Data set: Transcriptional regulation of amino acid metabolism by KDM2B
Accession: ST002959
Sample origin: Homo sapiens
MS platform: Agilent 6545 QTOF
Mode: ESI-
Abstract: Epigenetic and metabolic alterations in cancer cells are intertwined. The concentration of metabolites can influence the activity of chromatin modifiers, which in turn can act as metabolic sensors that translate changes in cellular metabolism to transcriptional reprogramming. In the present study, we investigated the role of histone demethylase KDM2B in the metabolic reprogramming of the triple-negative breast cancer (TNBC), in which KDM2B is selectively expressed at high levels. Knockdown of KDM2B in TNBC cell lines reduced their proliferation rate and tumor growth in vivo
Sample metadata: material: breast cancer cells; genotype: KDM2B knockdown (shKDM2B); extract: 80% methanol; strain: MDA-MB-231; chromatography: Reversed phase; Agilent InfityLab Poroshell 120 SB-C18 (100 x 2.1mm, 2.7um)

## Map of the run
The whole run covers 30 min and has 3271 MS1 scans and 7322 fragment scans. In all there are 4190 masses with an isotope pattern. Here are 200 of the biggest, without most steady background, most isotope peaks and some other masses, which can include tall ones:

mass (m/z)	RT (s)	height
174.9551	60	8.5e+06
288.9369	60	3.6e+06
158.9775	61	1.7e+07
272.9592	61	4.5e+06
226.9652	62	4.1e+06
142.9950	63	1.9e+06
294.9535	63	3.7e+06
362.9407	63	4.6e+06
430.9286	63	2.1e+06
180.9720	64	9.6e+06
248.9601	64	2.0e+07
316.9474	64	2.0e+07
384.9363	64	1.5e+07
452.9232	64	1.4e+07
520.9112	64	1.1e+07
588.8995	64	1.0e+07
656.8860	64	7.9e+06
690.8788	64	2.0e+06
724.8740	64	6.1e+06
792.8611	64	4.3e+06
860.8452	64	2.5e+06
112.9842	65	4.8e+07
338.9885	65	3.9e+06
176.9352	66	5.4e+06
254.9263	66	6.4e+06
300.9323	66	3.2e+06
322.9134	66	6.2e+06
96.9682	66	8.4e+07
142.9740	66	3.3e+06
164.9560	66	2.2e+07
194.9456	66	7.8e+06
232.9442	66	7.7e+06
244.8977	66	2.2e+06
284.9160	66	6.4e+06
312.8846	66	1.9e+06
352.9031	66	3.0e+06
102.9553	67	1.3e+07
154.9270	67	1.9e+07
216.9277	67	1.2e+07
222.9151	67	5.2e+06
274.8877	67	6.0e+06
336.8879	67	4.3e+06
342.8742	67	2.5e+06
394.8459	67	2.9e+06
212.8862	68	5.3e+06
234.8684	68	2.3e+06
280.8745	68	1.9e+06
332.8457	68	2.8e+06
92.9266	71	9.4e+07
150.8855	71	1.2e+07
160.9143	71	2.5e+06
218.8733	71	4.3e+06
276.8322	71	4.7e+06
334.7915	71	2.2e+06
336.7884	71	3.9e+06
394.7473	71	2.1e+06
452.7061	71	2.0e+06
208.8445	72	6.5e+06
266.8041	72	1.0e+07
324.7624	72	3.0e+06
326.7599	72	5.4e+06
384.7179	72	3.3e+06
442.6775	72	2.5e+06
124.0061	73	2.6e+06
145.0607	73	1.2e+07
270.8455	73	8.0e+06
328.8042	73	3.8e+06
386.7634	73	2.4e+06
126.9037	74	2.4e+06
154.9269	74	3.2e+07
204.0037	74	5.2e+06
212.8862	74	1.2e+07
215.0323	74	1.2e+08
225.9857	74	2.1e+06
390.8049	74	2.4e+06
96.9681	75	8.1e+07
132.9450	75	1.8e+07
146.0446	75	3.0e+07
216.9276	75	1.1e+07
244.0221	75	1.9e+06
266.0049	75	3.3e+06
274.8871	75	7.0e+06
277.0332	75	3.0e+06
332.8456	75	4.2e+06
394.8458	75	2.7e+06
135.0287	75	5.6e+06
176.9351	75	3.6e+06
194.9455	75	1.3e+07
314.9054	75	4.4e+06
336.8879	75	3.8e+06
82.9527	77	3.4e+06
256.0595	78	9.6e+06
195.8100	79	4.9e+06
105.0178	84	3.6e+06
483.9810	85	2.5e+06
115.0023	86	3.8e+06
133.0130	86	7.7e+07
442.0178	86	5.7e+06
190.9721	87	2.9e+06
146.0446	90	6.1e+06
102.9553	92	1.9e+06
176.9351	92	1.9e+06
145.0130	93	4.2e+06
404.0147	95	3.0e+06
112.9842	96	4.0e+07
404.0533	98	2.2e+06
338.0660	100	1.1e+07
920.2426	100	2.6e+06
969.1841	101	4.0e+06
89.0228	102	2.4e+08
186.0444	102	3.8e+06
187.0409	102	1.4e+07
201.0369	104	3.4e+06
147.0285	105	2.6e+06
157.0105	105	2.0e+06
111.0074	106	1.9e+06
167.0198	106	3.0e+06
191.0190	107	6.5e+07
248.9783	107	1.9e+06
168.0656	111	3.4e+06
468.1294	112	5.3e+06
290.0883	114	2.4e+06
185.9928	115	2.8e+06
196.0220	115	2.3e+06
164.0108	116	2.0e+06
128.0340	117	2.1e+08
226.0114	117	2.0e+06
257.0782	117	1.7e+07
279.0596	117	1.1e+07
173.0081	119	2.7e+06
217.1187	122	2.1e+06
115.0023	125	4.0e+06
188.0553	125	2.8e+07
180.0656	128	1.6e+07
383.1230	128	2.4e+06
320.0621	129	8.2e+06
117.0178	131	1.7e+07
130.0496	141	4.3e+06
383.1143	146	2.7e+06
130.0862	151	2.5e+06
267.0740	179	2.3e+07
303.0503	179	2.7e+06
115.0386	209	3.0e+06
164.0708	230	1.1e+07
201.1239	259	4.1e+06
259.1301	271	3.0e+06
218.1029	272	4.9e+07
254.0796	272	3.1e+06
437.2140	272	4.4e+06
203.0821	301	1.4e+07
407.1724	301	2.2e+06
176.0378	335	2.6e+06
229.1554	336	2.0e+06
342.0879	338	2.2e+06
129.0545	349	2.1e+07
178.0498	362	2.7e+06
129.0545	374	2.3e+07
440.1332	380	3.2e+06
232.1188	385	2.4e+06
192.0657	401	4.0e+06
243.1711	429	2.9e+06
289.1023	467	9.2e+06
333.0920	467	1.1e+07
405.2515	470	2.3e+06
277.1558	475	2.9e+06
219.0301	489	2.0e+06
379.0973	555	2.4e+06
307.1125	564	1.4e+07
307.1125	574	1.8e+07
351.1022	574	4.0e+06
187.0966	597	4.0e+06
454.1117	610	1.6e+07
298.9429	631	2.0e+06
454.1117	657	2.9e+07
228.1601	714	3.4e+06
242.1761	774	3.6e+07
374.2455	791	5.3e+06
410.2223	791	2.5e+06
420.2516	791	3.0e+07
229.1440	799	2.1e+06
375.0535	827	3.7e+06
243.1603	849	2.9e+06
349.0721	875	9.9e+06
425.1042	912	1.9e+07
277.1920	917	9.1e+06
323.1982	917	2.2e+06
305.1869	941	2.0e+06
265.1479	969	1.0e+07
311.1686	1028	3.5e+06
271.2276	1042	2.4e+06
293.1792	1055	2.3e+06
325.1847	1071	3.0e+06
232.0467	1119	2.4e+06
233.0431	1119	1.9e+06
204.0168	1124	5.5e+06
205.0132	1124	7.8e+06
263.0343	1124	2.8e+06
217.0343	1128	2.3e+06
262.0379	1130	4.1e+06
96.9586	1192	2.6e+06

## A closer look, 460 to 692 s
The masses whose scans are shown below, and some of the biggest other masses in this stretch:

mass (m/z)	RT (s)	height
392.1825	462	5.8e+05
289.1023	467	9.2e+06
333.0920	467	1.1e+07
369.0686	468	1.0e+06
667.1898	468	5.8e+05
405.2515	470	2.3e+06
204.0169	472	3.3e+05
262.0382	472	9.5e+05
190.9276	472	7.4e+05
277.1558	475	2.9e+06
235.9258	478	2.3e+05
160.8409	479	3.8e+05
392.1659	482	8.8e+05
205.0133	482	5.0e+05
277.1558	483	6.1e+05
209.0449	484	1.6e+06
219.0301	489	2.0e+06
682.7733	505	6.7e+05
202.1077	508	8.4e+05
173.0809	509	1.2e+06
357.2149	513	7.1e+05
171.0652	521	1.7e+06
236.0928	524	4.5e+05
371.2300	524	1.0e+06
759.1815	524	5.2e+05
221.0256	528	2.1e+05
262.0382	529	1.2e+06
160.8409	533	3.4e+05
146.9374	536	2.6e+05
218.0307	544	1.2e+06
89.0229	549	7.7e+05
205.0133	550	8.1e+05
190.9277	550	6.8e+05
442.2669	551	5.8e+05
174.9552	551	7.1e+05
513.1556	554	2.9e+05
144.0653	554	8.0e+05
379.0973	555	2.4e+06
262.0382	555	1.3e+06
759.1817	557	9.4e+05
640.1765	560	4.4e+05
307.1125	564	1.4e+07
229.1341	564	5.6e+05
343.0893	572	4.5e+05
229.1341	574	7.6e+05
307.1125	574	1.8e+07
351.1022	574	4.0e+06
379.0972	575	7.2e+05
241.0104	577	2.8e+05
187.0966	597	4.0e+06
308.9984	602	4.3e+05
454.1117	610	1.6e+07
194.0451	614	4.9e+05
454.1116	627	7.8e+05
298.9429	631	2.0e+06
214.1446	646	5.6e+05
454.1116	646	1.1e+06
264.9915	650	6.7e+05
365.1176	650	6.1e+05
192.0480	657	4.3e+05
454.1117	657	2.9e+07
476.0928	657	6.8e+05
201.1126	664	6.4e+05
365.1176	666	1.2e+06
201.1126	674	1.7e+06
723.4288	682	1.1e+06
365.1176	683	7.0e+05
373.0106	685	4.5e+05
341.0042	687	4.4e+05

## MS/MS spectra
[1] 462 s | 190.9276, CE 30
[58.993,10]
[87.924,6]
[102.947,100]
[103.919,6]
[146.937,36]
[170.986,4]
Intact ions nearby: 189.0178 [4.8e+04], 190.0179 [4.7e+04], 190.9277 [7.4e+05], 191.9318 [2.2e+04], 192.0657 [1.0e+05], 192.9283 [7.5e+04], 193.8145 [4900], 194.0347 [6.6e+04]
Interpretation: Reads as inorganic or metal-containing ion.

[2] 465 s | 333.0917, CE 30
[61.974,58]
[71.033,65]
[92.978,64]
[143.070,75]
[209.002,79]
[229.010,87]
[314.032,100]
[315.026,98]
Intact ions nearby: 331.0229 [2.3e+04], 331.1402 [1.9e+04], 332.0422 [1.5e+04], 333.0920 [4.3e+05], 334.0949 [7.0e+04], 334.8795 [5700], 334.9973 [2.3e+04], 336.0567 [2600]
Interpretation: Tentative composition C16H17N2O4S-. This ion alone may not settle the call.

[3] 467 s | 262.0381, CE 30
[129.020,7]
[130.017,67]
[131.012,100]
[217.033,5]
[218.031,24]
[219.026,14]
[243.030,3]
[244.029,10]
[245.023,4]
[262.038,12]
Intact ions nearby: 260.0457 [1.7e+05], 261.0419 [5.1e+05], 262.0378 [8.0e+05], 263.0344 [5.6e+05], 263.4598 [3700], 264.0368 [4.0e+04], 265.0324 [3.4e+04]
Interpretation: Reads as metal adduct ion.

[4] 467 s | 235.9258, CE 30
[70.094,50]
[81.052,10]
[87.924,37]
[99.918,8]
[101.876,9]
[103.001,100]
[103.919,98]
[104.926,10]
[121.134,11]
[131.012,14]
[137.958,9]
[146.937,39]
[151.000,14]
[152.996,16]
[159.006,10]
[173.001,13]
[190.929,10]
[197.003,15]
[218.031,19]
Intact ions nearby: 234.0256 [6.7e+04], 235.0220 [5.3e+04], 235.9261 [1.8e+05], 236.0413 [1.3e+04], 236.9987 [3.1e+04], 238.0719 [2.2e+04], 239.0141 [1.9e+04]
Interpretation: Reads as inorganic or metal-containing ion.

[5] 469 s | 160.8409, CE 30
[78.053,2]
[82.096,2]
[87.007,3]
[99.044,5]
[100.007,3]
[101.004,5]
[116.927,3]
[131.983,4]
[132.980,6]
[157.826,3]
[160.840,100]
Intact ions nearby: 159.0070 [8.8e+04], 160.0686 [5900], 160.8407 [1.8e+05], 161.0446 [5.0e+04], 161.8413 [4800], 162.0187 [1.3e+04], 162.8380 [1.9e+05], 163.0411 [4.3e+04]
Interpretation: Reads as inorganic or metal-containing ion. A better scan would help confirm this.

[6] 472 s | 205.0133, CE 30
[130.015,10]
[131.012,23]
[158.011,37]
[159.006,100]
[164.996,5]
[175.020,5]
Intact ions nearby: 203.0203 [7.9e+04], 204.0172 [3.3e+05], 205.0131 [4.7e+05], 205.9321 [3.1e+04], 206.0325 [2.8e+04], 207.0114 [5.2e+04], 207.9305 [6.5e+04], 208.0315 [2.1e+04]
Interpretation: Losses from the precursor: CH2O2 to 159.006, C2H2O3 to 131.012. Formula candidates: C5H6ClN4O3- 0.78. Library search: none.

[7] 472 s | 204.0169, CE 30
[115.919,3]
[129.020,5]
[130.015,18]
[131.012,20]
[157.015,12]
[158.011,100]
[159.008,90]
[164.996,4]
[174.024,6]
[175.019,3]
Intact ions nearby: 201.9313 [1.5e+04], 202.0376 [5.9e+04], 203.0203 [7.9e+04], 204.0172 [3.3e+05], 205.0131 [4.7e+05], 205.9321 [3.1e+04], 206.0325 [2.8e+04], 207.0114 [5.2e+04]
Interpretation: Losses from the precursor: CH2O2 to 158.011, C2H2O3 to 130.015. No formula scored well. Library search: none.

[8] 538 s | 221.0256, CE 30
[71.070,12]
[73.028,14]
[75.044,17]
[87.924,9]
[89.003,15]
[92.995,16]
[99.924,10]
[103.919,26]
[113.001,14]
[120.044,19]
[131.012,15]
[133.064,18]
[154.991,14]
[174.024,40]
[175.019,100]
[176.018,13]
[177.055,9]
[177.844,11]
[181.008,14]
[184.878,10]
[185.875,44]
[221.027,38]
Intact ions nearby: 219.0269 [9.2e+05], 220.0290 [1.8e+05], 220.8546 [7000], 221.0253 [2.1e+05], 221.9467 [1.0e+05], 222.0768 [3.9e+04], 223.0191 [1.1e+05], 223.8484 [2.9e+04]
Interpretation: Losses from the precursor: CH2O2 to 175.019. No formula scored well. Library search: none.

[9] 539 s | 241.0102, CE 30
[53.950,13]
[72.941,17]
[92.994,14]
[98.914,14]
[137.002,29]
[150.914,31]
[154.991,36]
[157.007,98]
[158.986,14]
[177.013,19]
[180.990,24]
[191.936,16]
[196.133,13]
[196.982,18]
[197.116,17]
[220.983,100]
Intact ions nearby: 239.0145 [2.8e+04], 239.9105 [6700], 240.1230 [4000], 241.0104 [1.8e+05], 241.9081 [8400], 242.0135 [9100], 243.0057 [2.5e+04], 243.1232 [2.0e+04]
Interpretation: Tentative composition C6H4F7O2-.

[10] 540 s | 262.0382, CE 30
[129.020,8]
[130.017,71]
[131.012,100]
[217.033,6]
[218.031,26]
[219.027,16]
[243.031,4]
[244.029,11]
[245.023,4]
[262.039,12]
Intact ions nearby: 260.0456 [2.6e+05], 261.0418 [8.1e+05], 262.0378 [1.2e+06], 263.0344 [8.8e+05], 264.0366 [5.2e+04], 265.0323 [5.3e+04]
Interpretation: Reads as metal adduct ion.

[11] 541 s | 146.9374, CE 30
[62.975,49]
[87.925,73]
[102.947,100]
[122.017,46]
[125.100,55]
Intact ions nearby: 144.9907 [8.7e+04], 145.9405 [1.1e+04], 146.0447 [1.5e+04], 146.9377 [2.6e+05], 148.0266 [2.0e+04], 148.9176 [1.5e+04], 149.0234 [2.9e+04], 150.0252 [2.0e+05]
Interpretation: Reads as inorganic or metal-containing ion.

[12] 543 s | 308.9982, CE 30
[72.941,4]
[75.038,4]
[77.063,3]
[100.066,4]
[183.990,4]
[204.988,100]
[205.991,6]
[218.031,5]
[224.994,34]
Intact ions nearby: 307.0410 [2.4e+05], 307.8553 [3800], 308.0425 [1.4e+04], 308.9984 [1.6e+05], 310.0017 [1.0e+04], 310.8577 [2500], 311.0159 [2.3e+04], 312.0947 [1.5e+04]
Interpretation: Ion C7H5F7NaO4-, likely [M-H+HCOONa]- of C6H5F7O2; structure open. This ion alone may not settle the call.
Fragment ions:
- 224.994 C6H3F5NaO2-

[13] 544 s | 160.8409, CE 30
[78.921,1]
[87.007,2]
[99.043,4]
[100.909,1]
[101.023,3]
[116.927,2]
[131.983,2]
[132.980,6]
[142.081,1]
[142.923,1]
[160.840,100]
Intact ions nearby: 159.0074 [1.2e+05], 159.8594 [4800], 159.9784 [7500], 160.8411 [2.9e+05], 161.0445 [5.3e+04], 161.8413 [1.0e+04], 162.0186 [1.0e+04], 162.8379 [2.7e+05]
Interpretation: Reads as inorganic or metal-containing ion. A better scan would help confirm this.

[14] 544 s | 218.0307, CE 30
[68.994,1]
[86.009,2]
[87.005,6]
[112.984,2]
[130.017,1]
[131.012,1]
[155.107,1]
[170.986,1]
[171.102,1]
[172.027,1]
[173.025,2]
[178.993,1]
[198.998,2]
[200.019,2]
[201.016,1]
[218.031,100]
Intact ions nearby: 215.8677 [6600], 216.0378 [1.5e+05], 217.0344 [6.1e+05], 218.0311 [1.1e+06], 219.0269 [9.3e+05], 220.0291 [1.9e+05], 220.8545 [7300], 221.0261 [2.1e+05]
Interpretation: Losses from the precursor: H2O to 200.019. No formula scored well. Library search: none.

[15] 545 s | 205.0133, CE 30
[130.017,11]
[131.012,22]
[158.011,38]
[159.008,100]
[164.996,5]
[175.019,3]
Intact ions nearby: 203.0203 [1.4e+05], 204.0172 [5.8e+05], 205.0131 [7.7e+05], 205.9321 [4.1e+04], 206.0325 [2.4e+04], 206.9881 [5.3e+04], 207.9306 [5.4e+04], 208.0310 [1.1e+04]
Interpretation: Tentative composition C10H5O5-. This ion alone may not settle the call.

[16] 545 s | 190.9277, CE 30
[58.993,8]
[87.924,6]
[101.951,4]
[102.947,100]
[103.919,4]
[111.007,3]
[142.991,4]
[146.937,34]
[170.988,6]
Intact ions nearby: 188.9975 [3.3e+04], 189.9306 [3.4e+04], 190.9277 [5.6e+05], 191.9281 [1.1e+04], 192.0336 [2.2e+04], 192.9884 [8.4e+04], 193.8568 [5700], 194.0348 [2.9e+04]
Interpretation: Reads as inorganic or metal-containing ion.

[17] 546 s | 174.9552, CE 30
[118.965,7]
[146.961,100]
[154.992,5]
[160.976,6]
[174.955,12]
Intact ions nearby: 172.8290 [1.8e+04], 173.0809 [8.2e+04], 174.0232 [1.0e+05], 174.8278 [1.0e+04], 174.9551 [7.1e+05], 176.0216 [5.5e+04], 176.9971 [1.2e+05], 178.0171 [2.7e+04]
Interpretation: Likely calcium adduct ion: CaC3H3O6-. A better scan would help confirm this.

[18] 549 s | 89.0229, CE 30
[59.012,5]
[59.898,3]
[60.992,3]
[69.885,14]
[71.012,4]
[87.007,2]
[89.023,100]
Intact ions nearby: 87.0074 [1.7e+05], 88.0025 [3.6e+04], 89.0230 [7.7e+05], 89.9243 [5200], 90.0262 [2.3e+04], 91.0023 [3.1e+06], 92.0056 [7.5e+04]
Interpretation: Losses from the precursor: H2O to 71.012, C2H4 to 60.992, CH2O to 59.012. No formula scored well. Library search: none.

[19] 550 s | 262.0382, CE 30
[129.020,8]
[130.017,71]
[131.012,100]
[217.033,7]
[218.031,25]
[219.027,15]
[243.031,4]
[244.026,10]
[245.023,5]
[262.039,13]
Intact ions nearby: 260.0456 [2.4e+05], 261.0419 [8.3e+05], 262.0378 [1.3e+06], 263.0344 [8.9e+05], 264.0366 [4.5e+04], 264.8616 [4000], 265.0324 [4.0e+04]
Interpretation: Reads as metal adduct ion.

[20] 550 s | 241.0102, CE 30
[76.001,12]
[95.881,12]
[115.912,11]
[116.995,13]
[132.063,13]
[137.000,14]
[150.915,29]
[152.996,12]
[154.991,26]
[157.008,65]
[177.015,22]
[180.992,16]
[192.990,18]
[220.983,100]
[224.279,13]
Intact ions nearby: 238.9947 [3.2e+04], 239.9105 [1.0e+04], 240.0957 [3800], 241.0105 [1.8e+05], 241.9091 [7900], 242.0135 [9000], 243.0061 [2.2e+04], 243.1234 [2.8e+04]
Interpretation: Tentative composition C6H4F7O2-.

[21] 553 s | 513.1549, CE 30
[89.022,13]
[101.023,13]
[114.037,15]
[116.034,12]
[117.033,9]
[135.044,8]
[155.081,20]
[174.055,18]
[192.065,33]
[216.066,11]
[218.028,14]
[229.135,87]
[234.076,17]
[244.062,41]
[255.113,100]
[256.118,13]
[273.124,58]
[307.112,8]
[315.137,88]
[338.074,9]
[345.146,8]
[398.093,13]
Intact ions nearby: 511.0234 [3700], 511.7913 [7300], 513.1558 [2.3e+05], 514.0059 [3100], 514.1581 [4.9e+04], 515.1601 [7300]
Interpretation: Ion C22H29N2O10S-, likely [M-H]- of C22H30N2O10S; structure open.
Structure candidates for C22H30N2O10S [M-H]-, most likely first:
- CC1(C)SC(C(NC(=O)Cc2ccccc2)C(=O)OC2OC(CO)C(O)C(O)C2O)NC1C(=O)O (in silico): 15%
- something else: 85%
Fragment ions:
- 398.093 C16H18N2O10-•
- 345.146 C15H25N2O5S-
- 234.076 C12H12NO4-
- 218.028 C7H8NO7-
- 216.066 C12H10NO3-
- 192.065 C10H10NO3-
- 174.055 C10H8NO2-
- 155.081 C7H11N2O2-
- 135.044 C8H7O2-
- 117.033 C8H5O-
- 116.034 C4H6NO3-
- 114.037 C5H8NS-
- 101.023 C4H5O3-

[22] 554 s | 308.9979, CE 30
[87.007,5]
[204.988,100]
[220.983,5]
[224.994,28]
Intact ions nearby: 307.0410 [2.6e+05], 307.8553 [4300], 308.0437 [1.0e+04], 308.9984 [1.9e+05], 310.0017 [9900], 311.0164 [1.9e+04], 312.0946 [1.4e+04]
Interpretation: Ion C7H5F7NaO4-, likely [M-H+HCOONa]- of C6H5F7O2; structure open. This ion alone may not settle the call.
Fragment ions:
- 224.994 C6H3F5NaO2-
- 87.007 C3H3O3-

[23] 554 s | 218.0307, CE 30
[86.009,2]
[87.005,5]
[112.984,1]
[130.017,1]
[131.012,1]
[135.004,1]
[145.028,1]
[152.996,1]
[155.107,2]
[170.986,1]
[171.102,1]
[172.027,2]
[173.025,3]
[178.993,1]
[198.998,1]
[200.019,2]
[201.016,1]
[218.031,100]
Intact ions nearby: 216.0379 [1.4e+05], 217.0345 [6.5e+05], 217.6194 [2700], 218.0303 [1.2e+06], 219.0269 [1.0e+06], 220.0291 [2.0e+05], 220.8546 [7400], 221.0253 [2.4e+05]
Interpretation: Losses from the precursor: H2O to 200.019. No formula scored well. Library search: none.

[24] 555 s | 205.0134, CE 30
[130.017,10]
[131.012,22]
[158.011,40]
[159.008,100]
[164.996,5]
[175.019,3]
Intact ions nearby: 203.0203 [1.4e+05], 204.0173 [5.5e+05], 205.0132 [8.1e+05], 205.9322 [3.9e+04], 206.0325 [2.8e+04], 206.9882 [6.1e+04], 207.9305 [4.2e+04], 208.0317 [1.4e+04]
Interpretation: Tentative composition C10H5O5-. This ion alone may not settle the call.

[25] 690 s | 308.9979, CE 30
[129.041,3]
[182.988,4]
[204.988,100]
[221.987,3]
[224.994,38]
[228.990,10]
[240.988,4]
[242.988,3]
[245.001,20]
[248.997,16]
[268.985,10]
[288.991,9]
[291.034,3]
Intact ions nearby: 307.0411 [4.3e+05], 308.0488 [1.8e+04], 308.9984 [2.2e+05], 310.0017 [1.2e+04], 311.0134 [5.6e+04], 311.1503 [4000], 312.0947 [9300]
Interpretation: Tentative composition C7H5F7NaO4-. This ion alone may not settle the call.
Fragment ions:
- 245.001 C6H4F6NaO2-
- 240.988 C6H3F5NaO3-
- 224.994 C6H3F5NaO2-

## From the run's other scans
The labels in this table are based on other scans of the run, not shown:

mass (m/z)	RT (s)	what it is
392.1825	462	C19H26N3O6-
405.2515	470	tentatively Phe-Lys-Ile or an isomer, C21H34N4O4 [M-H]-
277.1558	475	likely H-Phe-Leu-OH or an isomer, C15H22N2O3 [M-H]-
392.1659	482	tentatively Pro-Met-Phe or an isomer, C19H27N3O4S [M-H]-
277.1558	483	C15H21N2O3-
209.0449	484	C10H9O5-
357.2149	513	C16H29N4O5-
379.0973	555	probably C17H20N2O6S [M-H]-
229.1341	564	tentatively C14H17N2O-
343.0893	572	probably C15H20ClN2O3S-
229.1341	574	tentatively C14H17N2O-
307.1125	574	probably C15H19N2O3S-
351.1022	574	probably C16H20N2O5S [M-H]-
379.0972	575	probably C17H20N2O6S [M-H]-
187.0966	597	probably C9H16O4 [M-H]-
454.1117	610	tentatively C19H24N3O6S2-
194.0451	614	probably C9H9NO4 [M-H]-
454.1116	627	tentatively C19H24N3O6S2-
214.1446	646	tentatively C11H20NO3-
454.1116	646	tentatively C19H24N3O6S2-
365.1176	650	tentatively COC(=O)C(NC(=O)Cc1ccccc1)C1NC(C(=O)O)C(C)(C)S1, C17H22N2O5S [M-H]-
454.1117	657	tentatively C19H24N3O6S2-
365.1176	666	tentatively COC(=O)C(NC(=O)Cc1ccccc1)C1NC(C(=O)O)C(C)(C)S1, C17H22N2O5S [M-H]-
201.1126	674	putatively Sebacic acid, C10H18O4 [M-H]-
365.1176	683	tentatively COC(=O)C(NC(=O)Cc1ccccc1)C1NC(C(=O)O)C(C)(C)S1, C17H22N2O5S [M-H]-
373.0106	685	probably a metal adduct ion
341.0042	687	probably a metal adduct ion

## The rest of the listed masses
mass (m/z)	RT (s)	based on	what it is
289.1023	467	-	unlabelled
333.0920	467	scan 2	tentatively C16H17N2O4S-, which with 369.0686 and 667.1898 fits [M-H]- of C16H18N2O4S
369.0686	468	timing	probably [M+Cl]- of the molecule that gives 333.0920 (tentatively C16H18N2O4S)
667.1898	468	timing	probably [2M-H]- of the molecule that gives 333.0920 (tentatively C16H18N2O4S)
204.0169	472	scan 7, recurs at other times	unlabelled (perhaps background, or a peak's tail)
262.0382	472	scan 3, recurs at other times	probably a metal adduct ion (perhaps background, or a peak's tail)
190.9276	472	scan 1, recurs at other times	probably an inorganic or metal-containing ion (perhaps background, or a peak's tail)
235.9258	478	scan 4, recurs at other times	probably an inorganic or metal-containing ion (perhaps background, or a peak's tail)
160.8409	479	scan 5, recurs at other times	probably an inorganic or metal-containing ion (perhaps background, or a peak's tail)
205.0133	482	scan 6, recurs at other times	unlabelled (perhaps background, or a peak's tail)
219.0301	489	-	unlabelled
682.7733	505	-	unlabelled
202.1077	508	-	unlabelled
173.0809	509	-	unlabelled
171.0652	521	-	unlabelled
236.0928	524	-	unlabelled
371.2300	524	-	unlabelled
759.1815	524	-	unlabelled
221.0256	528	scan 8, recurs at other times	unlabelled (perhaps background, or a peak's tail)
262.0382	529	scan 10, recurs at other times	probably a metal adduct ion (perhaps background, or a peak's tail)
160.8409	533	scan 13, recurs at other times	probably an inorganic or metal-containing ion (perhaps background, or a peak's tail)
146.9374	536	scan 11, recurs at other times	probably an inorganic or metal-containing ion (perhaps background, or a peak's tail)
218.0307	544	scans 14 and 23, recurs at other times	unlabelled (perhaps background, or a peak's tail)
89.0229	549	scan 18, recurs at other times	unlabelled (perhaps background, or a peak's tail)
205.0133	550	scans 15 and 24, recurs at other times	tentatively C10H5O5- (perhaps background, or a peak's tail)
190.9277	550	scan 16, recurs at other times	probably an inorganic or metal-containing ion (perhaps background, or a peak's tail)
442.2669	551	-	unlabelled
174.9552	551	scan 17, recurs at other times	probably a calcium adduct ion (perhaps background, or a peak's tail)
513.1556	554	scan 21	probably C22H30N2O10S [M-H]-
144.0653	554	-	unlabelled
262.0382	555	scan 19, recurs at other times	probably a metal adduct ion (perhaps background, or a peak's tail)
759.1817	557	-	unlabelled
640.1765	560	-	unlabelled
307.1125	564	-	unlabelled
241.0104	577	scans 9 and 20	tentatively C6H4F7O2-
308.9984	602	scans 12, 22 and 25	probably C6H5F7O2 [M-H+HCOONa]-
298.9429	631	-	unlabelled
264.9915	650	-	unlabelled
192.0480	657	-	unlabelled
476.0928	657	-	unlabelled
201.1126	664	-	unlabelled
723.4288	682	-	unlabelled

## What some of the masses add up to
- At 467 s, 3 masses probably come from one molecule, C16H18N2O4S: 333.0920 [M-H]-, 369.0686 [M+Cl]- and 667.1898 [2M-H]-.